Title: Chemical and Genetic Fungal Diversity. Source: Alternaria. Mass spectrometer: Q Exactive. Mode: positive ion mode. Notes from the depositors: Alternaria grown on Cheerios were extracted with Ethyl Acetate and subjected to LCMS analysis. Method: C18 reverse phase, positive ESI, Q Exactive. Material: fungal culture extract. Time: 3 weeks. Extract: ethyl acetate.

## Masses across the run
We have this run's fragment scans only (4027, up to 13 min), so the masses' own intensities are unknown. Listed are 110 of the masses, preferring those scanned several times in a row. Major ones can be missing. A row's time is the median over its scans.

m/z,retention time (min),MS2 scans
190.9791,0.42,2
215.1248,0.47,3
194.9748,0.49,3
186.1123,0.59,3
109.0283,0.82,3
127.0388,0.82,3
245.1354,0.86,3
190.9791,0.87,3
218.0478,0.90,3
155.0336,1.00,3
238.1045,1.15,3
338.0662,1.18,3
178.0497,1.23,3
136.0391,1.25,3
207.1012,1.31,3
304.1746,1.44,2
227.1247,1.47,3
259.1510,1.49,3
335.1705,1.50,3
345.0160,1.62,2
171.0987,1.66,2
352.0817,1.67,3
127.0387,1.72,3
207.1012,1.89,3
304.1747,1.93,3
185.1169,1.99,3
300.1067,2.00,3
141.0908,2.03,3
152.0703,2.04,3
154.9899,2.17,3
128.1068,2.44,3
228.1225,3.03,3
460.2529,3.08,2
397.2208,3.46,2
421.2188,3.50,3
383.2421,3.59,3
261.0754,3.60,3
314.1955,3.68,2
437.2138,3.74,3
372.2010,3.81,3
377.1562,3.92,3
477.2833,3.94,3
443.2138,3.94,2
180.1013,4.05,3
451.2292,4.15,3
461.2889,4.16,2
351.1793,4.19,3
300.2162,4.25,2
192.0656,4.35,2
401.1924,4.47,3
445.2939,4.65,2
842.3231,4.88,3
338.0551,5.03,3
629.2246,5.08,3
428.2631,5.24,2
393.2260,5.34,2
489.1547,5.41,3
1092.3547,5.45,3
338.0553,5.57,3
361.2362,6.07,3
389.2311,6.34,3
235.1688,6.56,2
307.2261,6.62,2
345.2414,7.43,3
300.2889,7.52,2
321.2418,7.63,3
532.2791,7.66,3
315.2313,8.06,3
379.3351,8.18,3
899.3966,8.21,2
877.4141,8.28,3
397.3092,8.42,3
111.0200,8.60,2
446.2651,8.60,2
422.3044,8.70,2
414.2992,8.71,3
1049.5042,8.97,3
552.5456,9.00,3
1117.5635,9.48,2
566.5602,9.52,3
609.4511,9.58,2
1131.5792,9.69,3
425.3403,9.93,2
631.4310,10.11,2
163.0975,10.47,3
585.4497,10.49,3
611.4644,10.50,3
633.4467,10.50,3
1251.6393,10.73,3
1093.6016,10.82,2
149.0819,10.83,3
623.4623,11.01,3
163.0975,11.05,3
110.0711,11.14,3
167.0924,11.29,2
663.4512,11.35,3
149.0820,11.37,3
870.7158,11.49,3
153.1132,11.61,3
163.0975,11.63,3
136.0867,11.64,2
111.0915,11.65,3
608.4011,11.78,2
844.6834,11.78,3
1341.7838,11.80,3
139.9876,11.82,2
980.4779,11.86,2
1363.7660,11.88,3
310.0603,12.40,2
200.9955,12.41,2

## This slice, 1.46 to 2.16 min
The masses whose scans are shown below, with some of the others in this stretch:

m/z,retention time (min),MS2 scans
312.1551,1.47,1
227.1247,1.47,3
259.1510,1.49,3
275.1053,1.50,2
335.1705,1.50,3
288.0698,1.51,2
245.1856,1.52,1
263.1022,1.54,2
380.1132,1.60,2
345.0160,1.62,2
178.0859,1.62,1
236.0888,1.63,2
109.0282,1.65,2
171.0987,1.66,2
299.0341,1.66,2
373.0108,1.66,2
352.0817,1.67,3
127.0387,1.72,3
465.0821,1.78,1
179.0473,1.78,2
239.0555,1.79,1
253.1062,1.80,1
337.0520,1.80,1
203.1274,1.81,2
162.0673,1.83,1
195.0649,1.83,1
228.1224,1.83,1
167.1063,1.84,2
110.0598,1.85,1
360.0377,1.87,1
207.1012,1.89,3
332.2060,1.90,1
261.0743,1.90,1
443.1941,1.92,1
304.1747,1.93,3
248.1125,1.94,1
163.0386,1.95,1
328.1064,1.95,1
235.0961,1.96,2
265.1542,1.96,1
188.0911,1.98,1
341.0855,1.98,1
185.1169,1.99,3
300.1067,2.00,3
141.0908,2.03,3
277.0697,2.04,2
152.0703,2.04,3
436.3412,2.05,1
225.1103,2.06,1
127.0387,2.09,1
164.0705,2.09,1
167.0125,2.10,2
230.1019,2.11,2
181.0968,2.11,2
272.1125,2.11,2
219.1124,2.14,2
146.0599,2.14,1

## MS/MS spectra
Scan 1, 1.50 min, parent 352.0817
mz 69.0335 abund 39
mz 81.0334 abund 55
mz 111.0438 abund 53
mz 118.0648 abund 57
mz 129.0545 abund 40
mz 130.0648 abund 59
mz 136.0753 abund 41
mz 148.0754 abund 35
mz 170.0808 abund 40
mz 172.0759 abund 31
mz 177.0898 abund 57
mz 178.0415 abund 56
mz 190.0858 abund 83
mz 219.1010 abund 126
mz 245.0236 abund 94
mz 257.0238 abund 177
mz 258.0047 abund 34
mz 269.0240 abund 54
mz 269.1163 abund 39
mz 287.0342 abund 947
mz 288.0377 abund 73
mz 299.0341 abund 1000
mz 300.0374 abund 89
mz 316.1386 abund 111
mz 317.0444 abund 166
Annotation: [M+NH4]+ of C13H16Cl2N2O4; best candidate, uncertain: CC(=O)Nc1ccc(C(O)C(CO)NC(=O)C(Cl)Cl)cc1. Estimated probability 0.65. Class: Benzene and substituted derivatives.
Ranked candidates for C13H16Cl2N2O4 [M+NH4]+:
- CC(=O)Nc1ccc(C(O)C(CO)NC(=O)C(Cl)Cl)cc1 (0.65)
- CC(=O)Nc1cccc(C(O)C(CO)NC(=O)C(Cl)Cl)c1 (in silico) (0.03)
- other (0.32)
Fragment ions:
- 81.0334 C5H5O+
- 111.0438 C6H7O2+
- 118.0648 C8H8N+
- 130.0648 C9H8N+
- 136.0753 C8H10NO+
- 170.0808 C8H12NO3+
- 177.0898 C11H13O2+
- 178.0415 C10H9ClN+
- 190.0858 C11H12NO2+
- 245.0236 C10H11Cl2N2O+
- 257.0238 C11H11Cl2N2O+
- 269.0240 C12H11Cl2N2O+
- 287.0342 C12H13Cl2N2O2+
- 299.0341 C13H13Cl2N2O2+ (2 H2O + NH3 lost)
- 317.0444 C13H15Cl2N2O3+ (H2O + NH3 lost)

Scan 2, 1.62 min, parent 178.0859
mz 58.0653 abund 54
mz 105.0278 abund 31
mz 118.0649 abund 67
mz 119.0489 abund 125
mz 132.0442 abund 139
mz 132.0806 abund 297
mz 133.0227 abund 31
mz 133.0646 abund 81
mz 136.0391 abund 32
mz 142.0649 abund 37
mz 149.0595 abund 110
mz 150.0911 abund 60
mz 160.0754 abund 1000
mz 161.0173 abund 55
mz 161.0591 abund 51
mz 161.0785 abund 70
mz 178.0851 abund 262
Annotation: Composition C10H12NO2+; not identified further. Estimated probability 1.00.
Fragment ions:
- 58.0653 C3H8N+
- 118.0649 C8H8N+ (C2H4O2 lost)
- 119.0489 C8H7O+ (C2H5NO lost)
- 132.0442 C8H6NO+ (C2H6O lost)
- 132.0806 C9H10N+ (CH2O2 lost)
- 133.0646 C9H9O+ (CH3NO lost)
- 149.0595 C9H9O2+ (CH3N lost)
- 150.0911 C9H12NO+ (CO lost)
- 160.0754 C10H10NO+ (H2O lost)
- 161.0591 C10H9O2+ (NH3 lost)
- 178.0851 C10H12NO2+ (precursor)

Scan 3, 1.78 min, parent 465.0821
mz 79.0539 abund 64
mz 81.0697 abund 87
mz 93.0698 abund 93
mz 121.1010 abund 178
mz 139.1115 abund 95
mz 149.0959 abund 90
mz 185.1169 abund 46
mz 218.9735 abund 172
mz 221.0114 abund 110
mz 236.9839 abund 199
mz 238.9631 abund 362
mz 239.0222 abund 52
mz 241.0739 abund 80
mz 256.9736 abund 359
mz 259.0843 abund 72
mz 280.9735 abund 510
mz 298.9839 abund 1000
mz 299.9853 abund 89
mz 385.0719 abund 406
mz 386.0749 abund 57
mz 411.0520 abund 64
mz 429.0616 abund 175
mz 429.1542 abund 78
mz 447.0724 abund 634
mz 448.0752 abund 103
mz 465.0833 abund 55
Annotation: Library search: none. Candidate ion formulas, none certain: C15H22N4O9PS+ 0.33. Neutral losses: H2O to 447.0724, 2 H2O to 429.0616. Small ions: 149.0959 C10H13O+, 139.1115 C9H15O+, 93.0698 C7H9+, 81.0697 C6H9+, 79.0539 C6H7+.

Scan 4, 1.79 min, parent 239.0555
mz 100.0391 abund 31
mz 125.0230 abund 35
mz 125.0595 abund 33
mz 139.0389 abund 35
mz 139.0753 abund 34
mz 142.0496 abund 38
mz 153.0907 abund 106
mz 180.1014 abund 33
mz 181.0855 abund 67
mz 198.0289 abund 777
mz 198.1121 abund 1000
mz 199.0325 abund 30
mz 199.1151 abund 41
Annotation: Ion formula probably C11H11O6+. This spectrum alone may not be enough to confirm it. Much of the strong signal is not assigned to this ion.

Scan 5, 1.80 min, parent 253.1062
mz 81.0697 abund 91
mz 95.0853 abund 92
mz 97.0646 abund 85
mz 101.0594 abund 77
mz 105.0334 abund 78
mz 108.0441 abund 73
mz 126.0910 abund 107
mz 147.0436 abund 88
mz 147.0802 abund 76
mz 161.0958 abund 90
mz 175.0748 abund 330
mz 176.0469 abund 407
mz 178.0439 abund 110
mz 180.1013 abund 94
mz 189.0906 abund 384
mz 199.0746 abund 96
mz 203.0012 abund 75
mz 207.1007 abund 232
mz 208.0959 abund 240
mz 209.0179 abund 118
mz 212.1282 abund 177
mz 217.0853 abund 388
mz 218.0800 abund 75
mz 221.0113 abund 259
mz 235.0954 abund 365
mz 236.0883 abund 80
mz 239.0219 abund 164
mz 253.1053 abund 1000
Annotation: C13H17O5+ fits the precursor's mass; [M+H]+ of C13H16O5. Structure not assigned.
Fragment ions:
- 81.0697 C6H9+
- 95.0853 C7H11+
- 97.0646 C6H9O+
- 101.0594 C5H9O2+
- 105.0334 C7H5O+
- 147.0436 C9H7O2+
- 147.0802 C10H11O+
- 161.0958 C11H13O+ (C2H4O4 lost)
- 175.0748 C11H11O2+ (C2H6O3 lost)
- 176.0469 C10H8O3+•
- 189.0906 C12H13O2+ (CH2O2 + H2O lost)
- 199.0746 C13H11O2+ (3 H2O lost)
- 207.1007 C12H15O3+ (CH2O2 lost)
- 217.0853 C13H13O3+ (2 H2O lost)
- 235.0954 C13H15O4+ (H2O lost)
- 253.1053 C13H17O5+ (precursor)

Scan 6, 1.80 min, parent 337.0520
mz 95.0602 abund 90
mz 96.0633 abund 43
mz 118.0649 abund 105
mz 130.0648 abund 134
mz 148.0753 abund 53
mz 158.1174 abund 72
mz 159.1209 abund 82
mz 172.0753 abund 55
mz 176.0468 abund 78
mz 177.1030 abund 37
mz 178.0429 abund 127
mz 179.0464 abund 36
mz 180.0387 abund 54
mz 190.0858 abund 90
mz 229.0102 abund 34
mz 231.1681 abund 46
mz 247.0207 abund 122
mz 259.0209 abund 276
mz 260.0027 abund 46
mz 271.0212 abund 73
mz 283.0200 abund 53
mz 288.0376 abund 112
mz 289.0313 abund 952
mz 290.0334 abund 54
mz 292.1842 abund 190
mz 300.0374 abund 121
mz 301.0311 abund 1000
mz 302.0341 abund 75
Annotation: Likely metal adduct ion. Estimated probability 0.60.

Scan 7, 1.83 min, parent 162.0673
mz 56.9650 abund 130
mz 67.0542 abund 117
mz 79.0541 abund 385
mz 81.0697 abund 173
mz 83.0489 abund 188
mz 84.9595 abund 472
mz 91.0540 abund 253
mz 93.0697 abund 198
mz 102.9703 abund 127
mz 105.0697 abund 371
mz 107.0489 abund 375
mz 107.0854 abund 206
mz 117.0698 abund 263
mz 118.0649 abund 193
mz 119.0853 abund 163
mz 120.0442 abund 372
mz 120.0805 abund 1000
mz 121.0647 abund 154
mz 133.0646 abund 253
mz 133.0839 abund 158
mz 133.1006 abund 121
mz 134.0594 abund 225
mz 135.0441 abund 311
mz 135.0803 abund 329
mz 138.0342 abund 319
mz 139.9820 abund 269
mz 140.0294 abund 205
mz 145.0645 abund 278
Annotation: Ion formula probably C7H13ClNO+. May be an in-source fragment.

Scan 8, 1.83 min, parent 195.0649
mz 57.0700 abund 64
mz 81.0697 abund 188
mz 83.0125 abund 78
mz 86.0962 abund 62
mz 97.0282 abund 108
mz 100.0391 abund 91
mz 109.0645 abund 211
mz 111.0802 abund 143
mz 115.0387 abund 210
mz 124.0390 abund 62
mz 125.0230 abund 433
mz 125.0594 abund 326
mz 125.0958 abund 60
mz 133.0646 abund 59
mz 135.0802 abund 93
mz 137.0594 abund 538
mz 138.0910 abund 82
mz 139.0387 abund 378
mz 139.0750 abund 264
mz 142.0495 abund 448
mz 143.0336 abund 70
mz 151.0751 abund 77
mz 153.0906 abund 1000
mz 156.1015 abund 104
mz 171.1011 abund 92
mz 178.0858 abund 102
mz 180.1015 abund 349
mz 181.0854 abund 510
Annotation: C10H11O4+; most likely C10H10O4 as [M+H]+. No structure assigned. Estimated probability 0.80.
Fragment ions:
- 81.0697 C6H9+
- 83.0125 C4H3O2+
- 97.0282 C5H5O2+ (C5H6O2 lost)
- 109.0645 C7H9O+ (C3H2O3 lost)
- 111.0802 C7H11O+ (C3O3 lost)
- 115.0387 C5H7O3+ (C5H4O lost)
- 125.0230 C6H5O3+ (C4H6O lost)
- 125.0594 C7H9O2+ (C3H2O2 lost)
- 133.0646 C9H9O+ (CH2O3 lost)
- 137.0594 C8H9O2+ (C2H2O2 lost)
- 139.0387 C7H7O3+ (C3H4O lost)
- 139.0750 C8H11O2+ (C2O2 lost)
- 143.0336 C6H7O4+ (C4H4 lost)
- 151.0751 C9H11O2+ (CO2 lost)

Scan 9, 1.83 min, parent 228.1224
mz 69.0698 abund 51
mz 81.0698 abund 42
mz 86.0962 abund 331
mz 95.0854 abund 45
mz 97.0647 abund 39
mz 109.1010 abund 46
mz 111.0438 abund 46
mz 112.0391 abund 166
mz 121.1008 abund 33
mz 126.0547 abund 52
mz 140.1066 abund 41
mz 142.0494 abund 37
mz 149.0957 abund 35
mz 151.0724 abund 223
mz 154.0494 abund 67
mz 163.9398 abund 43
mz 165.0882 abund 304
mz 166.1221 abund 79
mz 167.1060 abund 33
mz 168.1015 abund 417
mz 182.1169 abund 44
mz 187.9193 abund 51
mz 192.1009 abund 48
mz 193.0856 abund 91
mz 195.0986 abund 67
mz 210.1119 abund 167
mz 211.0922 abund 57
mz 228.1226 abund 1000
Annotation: C11H18NO4+; most likely C11H17NO4 as [M+H]+. No structure assigned. This scan alone may not settle the call. Estimated probability 0.73.
Fragment ions:
- 69.0698 C5H9+
- 81.0698 C6H9+
- 86.0962 C5H12N+
- 95.0854 C7H11+
- 97.0647 C6H9O+
- 109.1010 C8H13+
- 111.0438 C6H7O2+
- 112.0391 C5H6NO2+
- 126.0547 C6H8NO2+
- 140.1066 C8H14NO+ (C3H4O3 lost)
- 142.0494 C6H8NO3+ (C5H10O lost)
- 149.0957 C10H13O+ (CH5NO3 lost)
- 154.0494 C7H8NO3+ (C4H10O lost)
- 166.1221 C10H16NO+ (CH2O3 lost)
- 167.1060 C10H15O2+ (CH3NO2 lost)
- 168.1015 C9H14NO2+ (C2H4O2 lost)
- 182.1169 C10H16NO2+ (CH2O2 lost)
- 192.1009 C11H14NO2+ (2 H2O lost)
- 193.0856 C11H13O3+ (H2O + NH3 lost)
- 210.1119 C11H16NO3+ (H2O lost)
- 228.1226 C11H18NO4+ (precursor)

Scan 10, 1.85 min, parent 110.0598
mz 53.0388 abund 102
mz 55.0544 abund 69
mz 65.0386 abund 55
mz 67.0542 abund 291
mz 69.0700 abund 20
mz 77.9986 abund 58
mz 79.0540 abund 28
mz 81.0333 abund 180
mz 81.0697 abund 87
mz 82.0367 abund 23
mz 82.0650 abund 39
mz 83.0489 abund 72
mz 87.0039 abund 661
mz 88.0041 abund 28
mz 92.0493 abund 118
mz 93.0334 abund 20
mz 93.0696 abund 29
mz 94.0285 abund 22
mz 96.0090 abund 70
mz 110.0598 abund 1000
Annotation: C6H8NO+; most likely C6H7NO as [M+H]+. No structure assigned. Estimated probability 0.90.
Fragment ions:
- 53.0388 C4H5+ (C2H3NO lost)
- 55.0544 C4H7+ (C2HNO lost)
- 65.0386 C5H5+ (CH3NO lost)
- 67.0542 C5H7+ (HNCO lost)
- 81.0333 C5H5O+ (CH3N lost)
- 82.0650 C5H8N+ (CO lost)
- 83.0489 C5H7O+ (HCN lost)
- 92.0493 C6H6N+ (H2O lost)
- 110.0598 C6H8NO+ (precursor)

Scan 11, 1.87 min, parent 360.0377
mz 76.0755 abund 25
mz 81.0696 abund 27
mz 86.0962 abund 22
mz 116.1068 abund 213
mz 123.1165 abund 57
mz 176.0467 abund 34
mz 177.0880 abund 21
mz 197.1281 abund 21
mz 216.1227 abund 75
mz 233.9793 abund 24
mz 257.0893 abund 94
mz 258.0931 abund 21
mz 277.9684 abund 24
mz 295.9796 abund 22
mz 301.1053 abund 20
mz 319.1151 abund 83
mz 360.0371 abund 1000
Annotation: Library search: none. No formula scored well. Small ions: 123.1165 C9H15+, 116.1068 C6H14NO+, 86.0962 C5H12N+, 81.0696 C6H9+, 76.0755 C3H10NO+.

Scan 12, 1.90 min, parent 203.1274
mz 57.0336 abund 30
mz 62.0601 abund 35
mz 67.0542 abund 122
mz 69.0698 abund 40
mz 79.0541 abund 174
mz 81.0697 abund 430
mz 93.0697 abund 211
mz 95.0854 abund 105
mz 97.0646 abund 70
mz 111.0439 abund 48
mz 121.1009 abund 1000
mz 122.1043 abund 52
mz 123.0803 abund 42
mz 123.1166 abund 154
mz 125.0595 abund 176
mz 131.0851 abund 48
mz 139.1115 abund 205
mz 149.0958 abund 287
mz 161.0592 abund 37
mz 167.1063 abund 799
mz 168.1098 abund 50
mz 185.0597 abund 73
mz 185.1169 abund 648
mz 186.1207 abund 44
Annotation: Composition C10H19O4+; not identified further. Estimated probability 1.00.
Fragment ions:
- 67.0542 C5H7+
- 69.0698 C5H9+
- 79.0541 C6H7+
- 81.0697 C6H9+
- 93.0697 C7H9+
- 95.0854 C7H11+
- 97.0646 C6H9O+
- 111.0439 C6H7O2+
- 123.0803 C8H11O+
- 123.1166 C9H15+ (CH4O4 lost)
- 125.0595 C7H9O2+
- 131.0851 C10H11+
- 139.1115 C9H15O+ (CH2O2 + H2O lost)
- 149.0958 C10H13O+ (3 H2O lost)
- 167.1063 C10H15O2+ (2 H2O lost)
- 185.1169 C10H17O3+ (H2O lost)

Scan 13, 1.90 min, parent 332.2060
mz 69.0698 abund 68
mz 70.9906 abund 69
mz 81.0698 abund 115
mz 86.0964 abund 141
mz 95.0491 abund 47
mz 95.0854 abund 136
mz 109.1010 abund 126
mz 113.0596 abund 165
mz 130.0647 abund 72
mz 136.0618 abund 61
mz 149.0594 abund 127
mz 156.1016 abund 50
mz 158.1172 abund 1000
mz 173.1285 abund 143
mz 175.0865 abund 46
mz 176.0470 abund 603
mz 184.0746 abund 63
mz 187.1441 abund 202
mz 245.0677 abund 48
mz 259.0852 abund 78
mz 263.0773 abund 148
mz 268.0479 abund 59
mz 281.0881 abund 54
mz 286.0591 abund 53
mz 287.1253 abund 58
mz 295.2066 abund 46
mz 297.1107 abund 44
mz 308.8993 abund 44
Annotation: Ion formula probably C16H30NO6+. This scan alone may not settle the call. Estimated probability 0.80.
Fragment ions:
- 69.0698 C5H9+
- 81.0698 C6H9+
- 86.0964 C5H12N+
- 95.0491 C6H7O+
- 95.0854 C7H11+
- 109.1010 C8H13+
- 113.0596 C6H9O2+
- 130.0647 C9H8N+
- 149.0594 C9H9O2+
- 156.1016 C8H14NO2+
- 158.1172 C8H16NO2+
- 176.0470 C10H8O3+•

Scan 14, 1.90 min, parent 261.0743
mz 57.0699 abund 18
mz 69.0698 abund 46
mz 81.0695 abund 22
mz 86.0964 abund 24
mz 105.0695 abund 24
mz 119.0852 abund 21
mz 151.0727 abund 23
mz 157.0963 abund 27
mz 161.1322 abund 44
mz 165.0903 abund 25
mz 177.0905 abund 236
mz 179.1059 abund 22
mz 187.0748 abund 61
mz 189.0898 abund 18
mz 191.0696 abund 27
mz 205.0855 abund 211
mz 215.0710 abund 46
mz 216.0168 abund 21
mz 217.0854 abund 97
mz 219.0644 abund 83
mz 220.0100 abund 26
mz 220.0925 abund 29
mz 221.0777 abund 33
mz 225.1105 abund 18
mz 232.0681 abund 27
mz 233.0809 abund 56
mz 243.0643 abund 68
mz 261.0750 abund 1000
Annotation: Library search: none. No formula scored well. Neutral losses: H2O to 243.0643, C2H2O to 219.0644, CO2 to 217.0854, C2H2O3 to 187.0748. Small ions: 119.0852 C9H11+, 105.0695 C8H9+, 86.0964 C5H12N+, 81.0695 C6H9+, 69.0698 C5H9+, 57.0699 C4H9+.

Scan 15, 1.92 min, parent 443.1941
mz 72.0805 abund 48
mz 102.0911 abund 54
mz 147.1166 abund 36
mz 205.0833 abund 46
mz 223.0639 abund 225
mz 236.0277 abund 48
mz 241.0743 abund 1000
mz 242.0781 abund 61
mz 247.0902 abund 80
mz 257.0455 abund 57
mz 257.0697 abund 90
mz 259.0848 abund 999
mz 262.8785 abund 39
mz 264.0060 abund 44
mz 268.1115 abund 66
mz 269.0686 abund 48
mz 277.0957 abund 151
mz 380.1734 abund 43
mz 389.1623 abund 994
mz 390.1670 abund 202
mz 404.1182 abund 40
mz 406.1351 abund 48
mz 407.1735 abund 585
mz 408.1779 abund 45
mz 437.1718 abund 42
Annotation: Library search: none. No formula scored well. Neutral losses: 2 H2O to 407.1735, 3 H2O to 389.1623. Small ions: 102.0911 C5H12NO+.

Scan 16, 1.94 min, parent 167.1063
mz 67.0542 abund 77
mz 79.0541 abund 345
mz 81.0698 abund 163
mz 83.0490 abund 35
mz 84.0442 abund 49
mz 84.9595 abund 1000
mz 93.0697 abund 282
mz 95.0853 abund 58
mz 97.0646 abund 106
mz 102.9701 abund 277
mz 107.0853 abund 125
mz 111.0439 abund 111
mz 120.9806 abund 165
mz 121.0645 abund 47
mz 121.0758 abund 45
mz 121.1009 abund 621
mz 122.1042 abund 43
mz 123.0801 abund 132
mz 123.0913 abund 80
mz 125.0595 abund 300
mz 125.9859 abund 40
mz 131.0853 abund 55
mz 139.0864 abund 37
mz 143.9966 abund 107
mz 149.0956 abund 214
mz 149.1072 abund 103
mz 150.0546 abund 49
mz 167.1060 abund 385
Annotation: C10H15O2+; most likely C10H14O2 as [M+H]+. No structure assigned. Estimated probability 0.76.
Ranked candidates for C10H14O2 [M+H]+:
- Perillic acid, C=C(C)C1CC=C(C(=O)O)CC1 (0.10)
- myrtenic acid, CC1(C)C2CC=C(C(=O)O)C1C2 (0.06)
- other (0.84)
Fragment ions:
- 67.0542 C5H7+
- 79.0541 C6H7+ (C4H8O2 lost)
- 81.0698 C6H9+ (C4H6O2 lost)
- 93.0697 C7H9+ (C3H6O2 lost)
- 95.0853 C7H11+ (C3H4O2 lost)
- 97.0646 C6H9O+ (C4H6O lost)
- 107.0853 C8H11+ (C2H4O2 lost)
- 111.0439 C6H7O2+ (C4H8 lost)
- 121.0645 C8H9O+ (C2H6O lost)
- 123.0801 C8H11O+ (C2H4O lost)
- 125.0595 C7H9O2+ (C3H6 lost)
- 131.0853 C10H11+ (2 H2O lost)
- 149.0956 C10H13O+ (H2O lost)
- 167.1060 C10H15O2+ (precursor)

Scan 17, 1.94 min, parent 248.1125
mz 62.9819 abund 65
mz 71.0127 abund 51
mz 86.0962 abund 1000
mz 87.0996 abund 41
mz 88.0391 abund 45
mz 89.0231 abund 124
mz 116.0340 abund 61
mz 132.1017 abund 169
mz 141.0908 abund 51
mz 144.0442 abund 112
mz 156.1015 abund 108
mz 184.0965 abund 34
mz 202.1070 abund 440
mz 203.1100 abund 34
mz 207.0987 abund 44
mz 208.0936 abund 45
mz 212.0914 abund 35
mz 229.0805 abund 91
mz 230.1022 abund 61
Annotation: C10H18NO6+; most likely C10H17NO6 as [M+H]+. No structure assigned. Estimated probability 0.98. Class: Carboxylic acids and derivatives.
Fragment ions:
- 71.0127 C3H3O2+
- 86.0962 C5H12N+
- 88.0391 C3H6NO2+
- 89.0231 C3H5O3+
- 116.0340 C4H6NO3+
- 132.1017 C6H14NO2+
- 141.0908 C8H13O2+
- 144.0442 C9H6NO+
- 156.1015 C8H14NO2+ (C2H4O4 lost)
- 202.1070 C9H16NO4+ (CH2O2 lost)
- 230.1022 C10H16NO5+ (H2O lost)

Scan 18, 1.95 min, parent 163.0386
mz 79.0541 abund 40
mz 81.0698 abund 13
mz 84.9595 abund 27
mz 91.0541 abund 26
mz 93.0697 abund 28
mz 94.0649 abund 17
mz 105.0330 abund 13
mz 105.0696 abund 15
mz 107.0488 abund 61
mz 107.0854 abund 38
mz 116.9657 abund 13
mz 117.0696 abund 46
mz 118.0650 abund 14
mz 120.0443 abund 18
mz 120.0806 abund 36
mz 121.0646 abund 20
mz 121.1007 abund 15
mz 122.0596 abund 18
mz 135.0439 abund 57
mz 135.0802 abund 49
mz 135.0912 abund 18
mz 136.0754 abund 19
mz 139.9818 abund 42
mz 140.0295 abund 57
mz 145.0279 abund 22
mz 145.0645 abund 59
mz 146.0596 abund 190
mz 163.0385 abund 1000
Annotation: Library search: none. No formula scored well. Neutral losses: H2O to 145.0279, CO to 135.0439. Small ions: 107.0488 C7H7O+, 91.0541 C7H7+.

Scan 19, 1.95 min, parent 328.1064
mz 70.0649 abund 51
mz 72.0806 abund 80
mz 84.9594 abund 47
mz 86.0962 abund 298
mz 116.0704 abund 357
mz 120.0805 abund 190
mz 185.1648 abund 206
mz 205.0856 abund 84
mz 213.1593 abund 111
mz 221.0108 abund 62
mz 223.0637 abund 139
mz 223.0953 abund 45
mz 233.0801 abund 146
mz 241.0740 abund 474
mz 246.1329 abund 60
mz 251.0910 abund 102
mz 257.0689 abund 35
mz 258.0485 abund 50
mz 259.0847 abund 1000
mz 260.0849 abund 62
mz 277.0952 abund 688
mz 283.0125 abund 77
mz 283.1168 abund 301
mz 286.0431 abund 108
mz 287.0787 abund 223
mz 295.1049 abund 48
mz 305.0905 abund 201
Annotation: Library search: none. No formula scored well. Small ions: 120.0805 C8H10N+, 116.0704 C5H10NO2+, 86.0962 C5H12N+, 72.0806 C4H10N+, 70.0649 C4H8N+. Often a marker: 120.0805 (phenylalanine immonium), 86.0962 (leucine or isoleucine immonium); isomers are possible.

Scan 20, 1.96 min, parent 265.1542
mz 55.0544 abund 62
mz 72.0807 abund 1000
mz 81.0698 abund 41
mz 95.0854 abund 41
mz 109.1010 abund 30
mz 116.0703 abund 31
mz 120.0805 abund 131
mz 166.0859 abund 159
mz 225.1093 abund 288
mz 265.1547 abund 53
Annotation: [M+H]+ of C14H20N2O3; a weak lead is Valylphenylalanine, CC(C)C(N)C(=O)NC(Cc1ccccc1)C(=O)O or something close to it. Estimated probability 0.56. Class: Carboxylic acids and derivatives.
Fragment ions:
- 55.0544 C4H7+
- 72.0807 C4H10N+
- 81.0698 C6H9+
- 95.0854 C7H11+
- 120.0805 C8H10N+
- 166.0859 C9H12NO2+ (C5H9NO lost)
- 265.1547 C14H21N2O3+ (precursor)

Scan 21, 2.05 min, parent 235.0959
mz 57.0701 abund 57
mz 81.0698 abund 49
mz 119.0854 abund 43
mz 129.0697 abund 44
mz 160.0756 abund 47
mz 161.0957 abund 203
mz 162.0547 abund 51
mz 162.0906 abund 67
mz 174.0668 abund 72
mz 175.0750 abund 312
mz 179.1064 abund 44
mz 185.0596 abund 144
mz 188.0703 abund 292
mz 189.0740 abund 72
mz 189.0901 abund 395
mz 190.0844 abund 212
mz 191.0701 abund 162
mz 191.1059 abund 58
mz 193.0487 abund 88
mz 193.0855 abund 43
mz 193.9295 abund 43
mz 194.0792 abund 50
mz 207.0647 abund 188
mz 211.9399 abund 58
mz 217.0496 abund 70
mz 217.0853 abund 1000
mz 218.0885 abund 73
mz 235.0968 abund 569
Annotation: C13H15O4+; most likely C13H14O4 as [M+H]+. No structure assigned. Estimated probability 0.91.
Fragment ions:
- 57.0701 C4H9+
- 81.0698 C6H9+
- 119.0854 C9H11+
- 129.0697 C10H9+
- 161.0957 C11H13O+ (C2H2O3 lost)
- 175.0750 C11H11O2+ (C2H4O2 lost)
- 179.1064 C11H15O2+ (C2O2 lost)
- 185.0596 C12H9O2+
- 189.0901 C12H13O2+ (CH2O2 lost)
- 191.0701 C11H11O3+ (C2H4O lost)
- 191.1059 C12H15O2+ (CO2 lost)
- 193.0487 C10H9O4+ (C3H6 lost)
- 193.0855 C11H13O3+ (C2H2O lost)
- 207.0647 C11H11O4+ (C2H4 lost)
- 217.0853 C13H13O3+ (H2O lost)
- 235.0968 C13H15O4+ (precursor)

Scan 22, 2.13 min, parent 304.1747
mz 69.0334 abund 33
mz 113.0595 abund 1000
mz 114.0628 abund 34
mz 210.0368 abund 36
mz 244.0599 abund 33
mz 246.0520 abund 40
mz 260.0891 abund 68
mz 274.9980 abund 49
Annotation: [M+NH4]+ of C14H22O6; a weak lead is C=C(C)C(=O)OCCOCCOCCOC(=O)C(=C)C or something close to it. Estimated probability 0.52.
Ranked candidates for C14H22O6 [M+NH4]+:
- C=C(C)C(=O)OCCOCCOCCOC(=O)C(=C)C (0.44)
- other (0.56)
Fragment ions:
- 113.0595 C6H9O2+

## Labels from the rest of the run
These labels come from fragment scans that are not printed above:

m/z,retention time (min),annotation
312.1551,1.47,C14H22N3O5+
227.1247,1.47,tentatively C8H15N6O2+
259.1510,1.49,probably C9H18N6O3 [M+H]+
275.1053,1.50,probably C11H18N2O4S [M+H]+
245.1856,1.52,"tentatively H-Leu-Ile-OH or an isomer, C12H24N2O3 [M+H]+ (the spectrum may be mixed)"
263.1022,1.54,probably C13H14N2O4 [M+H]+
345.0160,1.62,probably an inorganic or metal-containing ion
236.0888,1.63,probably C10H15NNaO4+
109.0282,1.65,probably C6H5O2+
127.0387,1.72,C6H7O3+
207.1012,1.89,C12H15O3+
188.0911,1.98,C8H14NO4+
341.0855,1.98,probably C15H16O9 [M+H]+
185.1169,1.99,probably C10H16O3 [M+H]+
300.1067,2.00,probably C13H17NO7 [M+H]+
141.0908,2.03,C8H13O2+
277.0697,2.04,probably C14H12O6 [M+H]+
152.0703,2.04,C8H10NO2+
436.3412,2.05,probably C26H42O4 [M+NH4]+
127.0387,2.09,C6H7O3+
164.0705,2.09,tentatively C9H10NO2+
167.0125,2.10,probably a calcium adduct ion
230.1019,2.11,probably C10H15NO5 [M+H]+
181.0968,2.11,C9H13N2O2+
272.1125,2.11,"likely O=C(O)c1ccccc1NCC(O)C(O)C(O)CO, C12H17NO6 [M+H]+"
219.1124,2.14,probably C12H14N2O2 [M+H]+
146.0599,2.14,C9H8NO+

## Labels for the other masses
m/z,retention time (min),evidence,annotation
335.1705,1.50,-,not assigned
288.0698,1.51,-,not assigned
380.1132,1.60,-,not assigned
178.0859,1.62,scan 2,C10H12NO2+
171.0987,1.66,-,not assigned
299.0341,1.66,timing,probably [M+H-2H2O]+ of the molecule that gives 352.0817 (tentatively CC(=O)Nc1ccc(C(O)C(CO)NC(=O)C(Cl)Cl)cc1)
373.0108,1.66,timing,probably [M+K]+ of the molecule that gives 352.0817 (tentatively CC(=O)Nc1ccc(C(O)C(CO)NC(=O)C(Cl)Cl)cc1)
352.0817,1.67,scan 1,"tentatively CC(=O)Nc1ccc(C(O)C(CO)NC(=O)C(Cl)Cl)cc1, C13H16Cl2N2O4 [M+NH4]+"
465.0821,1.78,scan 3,not assigned
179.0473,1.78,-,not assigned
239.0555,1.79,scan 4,tentatively C11H11O6+ (the spectrum may be mixed)
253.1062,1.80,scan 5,probably C13H16O5 [M+H]+
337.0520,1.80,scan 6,probably a metal adduct ion
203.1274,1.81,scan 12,C10H19O4+
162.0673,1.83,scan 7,tentatively C7H13ClNO+
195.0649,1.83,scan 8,probably C10H10O4 [M+H]+
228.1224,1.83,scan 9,probably C11H17NO4 [M+H]+
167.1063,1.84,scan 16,probably C10H14O2 [M+H]+
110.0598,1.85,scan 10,probably C6H7NO [M+H]+
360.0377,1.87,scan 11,not assigned
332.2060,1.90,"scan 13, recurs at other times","tentatively C16H30NO6+ (perhaps background, or a peak's tail)"
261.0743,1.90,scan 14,not assigned
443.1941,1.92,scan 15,not assigned
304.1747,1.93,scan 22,"tentatively C=C(C)C(=O)OCCOCCOCCOC(=O)C(=C)C or an isomer, C14H22O6 [M+NH4]+, usually a lab contaminant"
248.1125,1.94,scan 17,probably C10H17NO6 [M+H]+
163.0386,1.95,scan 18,not assigned
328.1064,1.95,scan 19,not assigned
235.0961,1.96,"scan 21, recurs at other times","probably C13H14O4 [M+H]+ (perhaps background, or a peak's tail)"
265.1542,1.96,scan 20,"tentatively Valylphenylalanine or an isomer, C14H20N2O3 [M+H]+"
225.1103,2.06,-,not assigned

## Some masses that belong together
- At 1.67 min, 3 masses probably come from one molecule, tentatively CC(=O)Nc1ccc(C(O)C(CO)NC(=O)C(Cl)Cl)cc1 (C13H16Cl2N2O4): 352.0817 [M+NH4]+, 373.0108 [M+K]+ and 299.0341 [M+H-2H2O]+.